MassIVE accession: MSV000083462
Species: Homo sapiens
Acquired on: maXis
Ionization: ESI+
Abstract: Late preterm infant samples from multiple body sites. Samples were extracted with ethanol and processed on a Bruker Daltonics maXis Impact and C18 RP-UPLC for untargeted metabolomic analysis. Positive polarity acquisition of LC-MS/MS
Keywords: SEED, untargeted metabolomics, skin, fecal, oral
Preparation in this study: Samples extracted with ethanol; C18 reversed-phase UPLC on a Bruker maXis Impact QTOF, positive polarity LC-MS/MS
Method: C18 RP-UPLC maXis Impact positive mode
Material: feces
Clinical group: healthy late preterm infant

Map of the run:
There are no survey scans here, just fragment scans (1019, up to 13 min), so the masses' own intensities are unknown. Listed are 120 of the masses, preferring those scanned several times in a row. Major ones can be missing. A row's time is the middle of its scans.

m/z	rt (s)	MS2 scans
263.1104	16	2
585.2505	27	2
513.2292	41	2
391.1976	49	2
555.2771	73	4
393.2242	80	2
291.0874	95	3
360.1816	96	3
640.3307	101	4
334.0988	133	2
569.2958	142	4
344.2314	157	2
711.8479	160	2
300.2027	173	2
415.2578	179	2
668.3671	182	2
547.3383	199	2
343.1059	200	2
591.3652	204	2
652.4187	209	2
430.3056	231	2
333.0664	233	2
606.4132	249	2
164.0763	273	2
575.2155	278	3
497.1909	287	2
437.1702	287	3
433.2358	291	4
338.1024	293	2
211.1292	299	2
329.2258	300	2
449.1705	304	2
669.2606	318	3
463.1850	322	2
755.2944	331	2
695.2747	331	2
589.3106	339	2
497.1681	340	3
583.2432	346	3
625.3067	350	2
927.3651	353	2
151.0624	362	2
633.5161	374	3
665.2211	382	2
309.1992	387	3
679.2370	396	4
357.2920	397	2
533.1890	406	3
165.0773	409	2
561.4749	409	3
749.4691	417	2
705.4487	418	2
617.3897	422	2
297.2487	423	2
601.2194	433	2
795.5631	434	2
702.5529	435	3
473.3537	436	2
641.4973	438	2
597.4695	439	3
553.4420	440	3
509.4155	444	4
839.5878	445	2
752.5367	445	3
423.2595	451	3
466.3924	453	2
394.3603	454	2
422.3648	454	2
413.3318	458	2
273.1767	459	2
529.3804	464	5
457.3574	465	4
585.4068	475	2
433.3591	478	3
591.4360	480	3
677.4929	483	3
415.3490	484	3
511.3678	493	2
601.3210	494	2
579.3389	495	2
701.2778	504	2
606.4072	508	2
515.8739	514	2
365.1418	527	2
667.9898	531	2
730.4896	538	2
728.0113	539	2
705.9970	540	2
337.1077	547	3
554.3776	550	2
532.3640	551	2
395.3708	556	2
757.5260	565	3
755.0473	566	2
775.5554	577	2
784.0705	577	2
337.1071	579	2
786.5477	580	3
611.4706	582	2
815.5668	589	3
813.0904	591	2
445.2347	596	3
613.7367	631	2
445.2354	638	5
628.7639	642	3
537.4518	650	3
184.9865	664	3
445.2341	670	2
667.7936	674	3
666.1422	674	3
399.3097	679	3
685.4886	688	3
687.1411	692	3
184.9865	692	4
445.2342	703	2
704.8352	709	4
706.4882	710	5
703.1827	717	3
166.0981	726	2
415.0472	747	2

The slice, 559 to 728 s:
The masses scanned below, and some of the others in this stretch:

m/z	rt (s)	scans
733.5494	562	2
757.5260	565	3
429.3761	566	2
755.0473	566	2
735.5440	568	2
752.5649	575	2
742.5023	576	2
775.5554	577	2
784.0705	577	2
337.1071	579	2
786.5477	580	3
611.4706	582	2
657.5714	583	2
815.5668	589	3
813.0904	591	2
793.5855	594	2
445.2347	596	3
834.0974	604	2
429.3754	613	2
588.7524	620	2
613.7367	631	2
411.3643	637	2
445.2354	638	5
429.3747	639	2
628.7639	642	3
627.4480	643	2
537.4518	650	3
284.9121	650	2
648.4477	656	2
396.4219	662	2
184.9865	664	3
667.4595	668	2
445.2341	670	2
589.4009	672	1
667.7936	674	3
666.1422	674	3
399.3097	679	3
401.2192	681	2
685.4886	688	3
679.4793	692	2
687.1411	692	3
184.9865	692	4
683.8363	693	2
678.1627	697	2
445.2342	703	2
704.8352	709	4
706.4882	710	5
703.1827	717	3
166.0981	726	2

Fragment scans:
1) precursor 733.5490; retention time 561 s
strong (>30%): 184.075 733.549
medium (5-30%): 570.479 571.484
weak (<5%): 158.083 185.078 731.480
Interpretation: Tentative composition C39H78N2O8P+.

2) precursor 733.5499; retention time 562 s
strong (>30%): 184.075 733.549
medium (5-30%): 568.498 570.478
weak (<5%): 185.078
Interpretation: Tentative composition C39H78N2O8P+.

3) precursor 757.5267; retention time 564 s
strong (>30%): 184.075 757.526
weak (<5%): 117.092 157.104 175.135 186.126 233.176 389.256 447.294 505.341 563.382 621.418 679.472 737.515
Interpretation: Tentative composition C42H75N2NaO6P+. This ion alone may not settle the call. (p = 0.85).
Peaks: 757.526 = C42H75N2NaO6P+ (precursor) | 186.126 = C11H17NNa+ | 117.092 = C6H13O2+

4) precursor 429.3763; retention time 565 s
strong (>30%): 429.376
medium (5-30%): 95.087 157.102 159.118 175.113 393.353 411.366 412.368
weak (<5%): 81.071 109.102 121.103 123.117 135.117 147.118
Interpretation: Tentatively CCC(CCC(C)C1CCC2C3C(=O)C=C4CC(O)CCC4(C)C3CCC12C)C(C)C or a related isomer (C29H48O2, [M+H]+). (p = 0.51).
Peaks: 429.376 = C29H49O2+ (precursor) | 411.366 = C29H47O+ | 393.353 = C29H45+ | 175.113 = C12H15O+ | 159.118 = C12H15+ | 157.102 = C12H13+ | 147.118 = C11H15+ | 135.117 = C10H15+ | 123.117 = C9H15+ | 121.103 = C9H13+ | 109.102 = C8H13+ | 95.087 = C7H11+ | 81.071 = C6H9+
Ranked candidates for C29H48O2 [M+H]+: CCC(CCC(C)C1CCC2C3C(=O)C=C4CC(O)CCC4(C)C3CCC12C)C(C)C: 0.24 | 6alpha-hydroxystigmast-4-en-3-one, CCC(CCC(C)C1CCC2C3CC(O)C4=CC(=O)CCC4(C)C3CCC12C)C(C)C: 0.10 | CCC(CCC(C)C1CCC2C3C(C=O)=C4CC(O)CCC4(C)C3CCC12C)C(C)C: 0.05 | not listed: 0.61

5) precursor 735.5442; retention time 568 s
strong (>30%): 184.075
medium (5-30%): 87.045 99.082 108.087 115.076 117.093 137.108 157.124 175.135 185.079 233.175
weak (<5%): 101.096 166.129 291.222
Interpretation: Ion formula C42H76N2O6P+; adduct and structure open. (p = 0.90).
Peaks: 157.124 = C9H17O2+ | 117.093 = C6H13O2+ | 115.076 = C6H11O2+ | 101.096 = C6H13O+ | 99.082 = C6H11O+ | 87.045 = C4H7O2+

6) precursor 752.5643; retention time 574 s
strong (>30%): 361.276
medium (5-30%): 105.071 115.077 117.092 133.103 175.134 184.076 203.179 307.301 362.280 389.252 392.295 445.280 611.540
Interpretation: Ion formula C43H79NO7P+; adduct and structure open. (p = 0.95).
Peaks: 611.540 = C41H71O3+ | 361.276 = C23H37O3+ | 307.301 = C21H39O+ | 203.179 = C15H23+ | 175.134 = C9H19O3+ | 133.103 = C10H13+ | 117.092 = C6H13O2+ | 115.077 = C6H11O2+ | 105.071 = C8H9+

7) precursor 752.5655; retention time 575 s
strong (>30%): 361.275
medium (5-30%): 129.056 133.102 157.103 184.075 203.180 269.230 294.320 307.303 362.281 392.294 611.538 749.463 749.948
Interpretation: Ion formula C43H79NO7P+; adduct and structure open. (p = 1.00). Class: Glycerophospholipids.
Peaks: 611.538 = C41H71O3+ | 361.275 = C23H37O3+ | 307.303 = C21H39O+ | 203.180 = C15H23+ | 157.103 = C12H13+ | 133.102 = C10H13+ | 129.056 = C6H9O3+

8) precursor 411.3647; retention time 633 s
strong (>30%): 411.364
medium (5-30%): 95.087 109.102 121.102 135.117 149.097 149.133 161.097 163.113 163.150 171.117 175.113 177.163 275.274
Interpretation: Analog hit: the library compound | CC(C)CCCC(C)C1CCC2C3=CC=C4CC(=O)CCC4(C)C3CCC21C | [M+H]+ | delta +28.0313 | +C2H4. Formula C29H46O, [M+H]+. The formula is firmer than the structure.
Peaks: 411.364 = C29H47O+ (precursor) | 275.274 = C20H35+ | 177.163 = C13H21+ | 175.113 = C12H15O+ | 171.117 = C13H15+ | 163.150 = C12H19+ | 163.113 = C11H15O+ | 161.097 = C11H13O+ | 149.133 = C11H17+ | 149.097 = C10H13O+ | 135.117 = C10H15+ | 121.102 = C9H13+ | 109.102 = C8H13+ | 95.087 = C7H11+

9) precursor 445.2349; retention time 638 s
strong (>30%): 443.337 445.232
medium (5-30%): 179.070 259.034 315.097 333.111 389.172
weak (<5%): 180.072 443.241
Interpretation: Tentative composition C20H39NaO7P+.

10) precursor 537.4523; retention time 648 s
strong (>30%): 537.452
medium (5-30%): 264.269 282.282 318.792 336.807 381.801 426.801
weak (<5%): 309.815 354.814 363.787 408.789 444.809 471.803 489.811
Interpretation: Tentative composition C31H62NaO5+. This ion alone may not settle the call.

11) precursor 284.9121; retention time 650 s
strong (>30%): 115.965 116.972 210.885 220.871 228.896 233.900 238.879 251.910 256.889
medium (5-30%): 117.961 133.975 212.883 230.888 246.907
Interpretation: Reads as inorganic or metal-containing ion. (p = 0.80)

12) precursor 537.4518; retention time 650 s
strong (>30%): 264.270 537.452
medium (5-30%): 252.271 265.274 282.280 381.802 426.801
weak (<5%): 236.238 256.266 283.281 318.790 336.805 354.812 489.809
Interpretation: Tentative composition C31H62NaO5+. This ion alone may not settle the call.

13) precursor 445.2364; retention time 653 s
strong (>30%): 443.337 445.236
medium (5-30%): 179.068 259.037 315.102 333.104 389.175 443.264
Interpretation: Tentative composition C20H39NaO7P+. Much of the strong signal is not assigned to this ion.

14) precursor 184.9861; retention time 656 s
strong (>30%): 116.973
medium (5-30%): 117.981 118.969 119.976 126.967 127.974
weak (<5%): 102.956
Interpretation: Reads as inorganic or metal-containing ion. (p = 0.80)

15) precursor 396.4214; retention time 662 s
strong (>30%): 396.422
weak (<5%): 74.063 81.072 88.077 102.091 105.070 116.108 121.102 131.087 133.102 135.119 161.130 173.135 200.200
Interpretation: C26H54NO+; most likely C26H53NO as [M+H]+. No structure assigned. This scan alone may not settle the call. (p = 0.75).
Peaks: 396.422 = C26H54NO+ (precursor) | 200.200 = C12H26NO+ | 121.102 = C9H13+ | 116.108 = C6H14NO+ | 102.091 = C5H12NO+ | 88.077 = C4H10NO+
Ranked candidates: 4-docosylmorpholine, CCCCCCCCCCCCCCCCCCCCCCN1CCOCC1 as [M+H]+: 0.44 | N-tetracosylacetamide, CCCCCCCCCCCCCCCCCCCCCCCCNC(C)=O as [M+H]+: 0.04 | 3-hydroxypropyl-methyl-nonadecyl-prop-2-enylazanium, C=CC[N+](C)(CCCO)CCCCCCCCCCCCCCCCCCC as [M]+: 0.03 | not listed: 0.49

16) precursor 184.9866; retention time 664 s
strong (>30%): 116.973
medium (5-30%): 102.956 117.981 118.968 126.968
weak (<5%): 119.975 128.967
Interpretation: Reads as inorganic or metal-containing ion. (p = 0.80)

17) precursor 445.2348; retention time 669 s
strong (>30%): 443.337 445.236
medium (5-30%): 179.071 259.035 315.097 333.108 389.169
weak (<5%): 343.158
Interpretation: Tentative composition C20H39NaO7P+. Much of the strong signal is not assigned to this ion.

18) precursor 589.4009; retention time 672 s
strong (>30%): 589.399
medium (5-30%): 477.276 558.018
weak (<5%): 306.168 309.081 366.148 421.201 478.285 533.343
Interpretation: [M+H]+ of C33H56N4OS2; best candidate, uncertain: CCCCCCCCSc1nc(Nc2cc(C(C)(C)C)c(O)c(C(C)(C)C)c2)nc(SCCCCCCCC)n1. (p = 0.50).
Peaks: 589.399 = C33H57N4OS2+ (precursor) | 477.276 = C25H41N4OS2+ | 306.168 = C13H28N3OS2+
Ranked candidates for C33H56N4OS2 [M+H]+: CCCCCCCCSc1nc(Nc2cc(C(C)(C)C)c(O)c(C(C)(C)C)c2)nc(SCCCCCCCC)n1: 0.50 | not listed: 0.50

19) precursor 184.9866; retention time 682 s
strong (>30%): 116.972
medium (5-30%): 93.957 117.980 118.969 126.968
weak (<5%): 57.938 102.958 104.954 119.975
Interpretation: Reads as inorganic or metal-containing ion. (p = 0.80)

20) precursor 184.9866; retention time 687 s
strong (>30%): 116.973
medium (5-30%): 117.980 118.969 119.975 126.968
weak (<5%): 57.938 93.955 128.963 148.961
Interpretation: Reads as inorganic or metal-containing ion. (p = 0.80)

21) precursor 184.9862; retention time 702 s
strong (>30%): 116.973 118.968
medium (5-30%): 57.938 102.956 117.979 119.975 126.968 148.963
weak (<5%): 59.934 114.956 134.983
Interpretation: Reads as inorganic or metal-containing ion. (p = 0.80)

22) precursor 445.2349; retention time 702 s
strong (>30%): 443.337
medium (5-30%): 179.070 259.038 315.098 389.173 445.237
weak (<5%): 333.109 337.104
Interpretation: Tentative composition C20H39NaO7P+. Much of the strong signal is not assigned to this ion.

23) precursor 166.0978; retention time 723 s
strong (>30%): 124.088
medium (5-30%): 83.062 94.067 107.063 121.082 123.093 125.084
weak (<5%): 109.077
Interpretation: C8H12N3O+; most likely C8H11N3O as [M+H]+. No structure assigned. (p = 0.97).
Peaks: 124.088 = C6H10N3+ | 123.093 = C7H11N2+ | 109.077 = C6H9N2+ | 83.062 = C4H7N2+

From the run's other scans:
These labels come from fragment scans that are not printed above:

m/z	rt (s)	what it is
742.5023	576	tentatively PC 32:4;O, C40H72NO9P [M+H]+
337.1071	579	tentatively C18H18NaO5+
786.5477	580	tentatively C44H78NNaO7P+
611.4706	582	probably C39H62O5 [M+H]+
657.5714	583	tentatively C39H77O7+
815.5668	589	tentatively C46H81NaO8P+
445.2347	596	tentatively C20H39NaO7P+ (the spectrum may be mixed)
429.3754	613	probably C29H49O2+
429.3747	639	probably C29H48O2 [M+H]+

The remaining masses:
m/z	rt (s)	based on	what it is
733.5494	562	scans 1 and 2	tentatively C39H78N2O8P+
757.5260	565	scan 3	tentatively C42H75N2NaO6P+
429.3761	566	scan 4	tentatively CCC(CCC(C)C1CCC2C3C(=O)C=C4CC(O)CCC4(C)C3CCC12C)C(C)C or an isomer, C29H48O2 [M+H]+
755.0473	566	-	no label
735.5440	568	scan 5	C42H76N2O6P+
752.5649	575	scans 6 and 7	C43H79NO7P+
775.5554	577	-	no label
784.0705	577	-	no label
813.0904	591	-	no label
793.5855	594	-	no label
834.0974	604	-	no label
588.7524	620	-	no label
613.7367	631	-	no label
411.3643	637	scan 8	probably C29H46O [M+H]+
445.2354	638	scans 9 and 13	tentatively C20H39NaO7P+
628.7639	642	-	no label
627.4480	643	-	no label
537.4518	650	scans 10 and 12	tentatively C31H62NaO5+
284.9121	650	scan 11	probably an inorganic or metal-containing ion
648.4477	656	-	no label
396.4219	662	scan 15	probably C26H53NO [M+H]+
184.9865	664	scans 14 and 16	probably an inorganic or metal-containing ion
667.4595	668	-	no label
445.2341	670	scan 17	tentatively C20H39NaO7P+ (the spectrum may be mixed)
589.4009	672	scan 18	tentatively CCCCCCCCSc1nc(Nc2cc(C(C)(C)C)c(O)c(C(C)(C)C)c2)nc(SCCCCCCCC)n1, C33H56N4OS2 [M+H]+, usually a lab contaminant
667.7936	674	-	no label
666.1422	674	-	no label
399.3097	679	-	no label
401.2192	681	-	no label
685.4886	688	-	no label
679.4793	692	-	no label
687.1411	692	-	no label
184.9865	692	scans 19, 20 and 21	probably an inorganic or metal-containing ion
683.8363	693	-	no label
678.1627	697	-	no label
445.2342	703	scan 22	tentatively C20H39NaO7P+ (the spectrum may be mixed)
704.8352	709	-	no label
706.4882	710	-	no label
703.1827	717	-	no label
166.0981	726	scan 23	probably C8H11N3O [M+H]+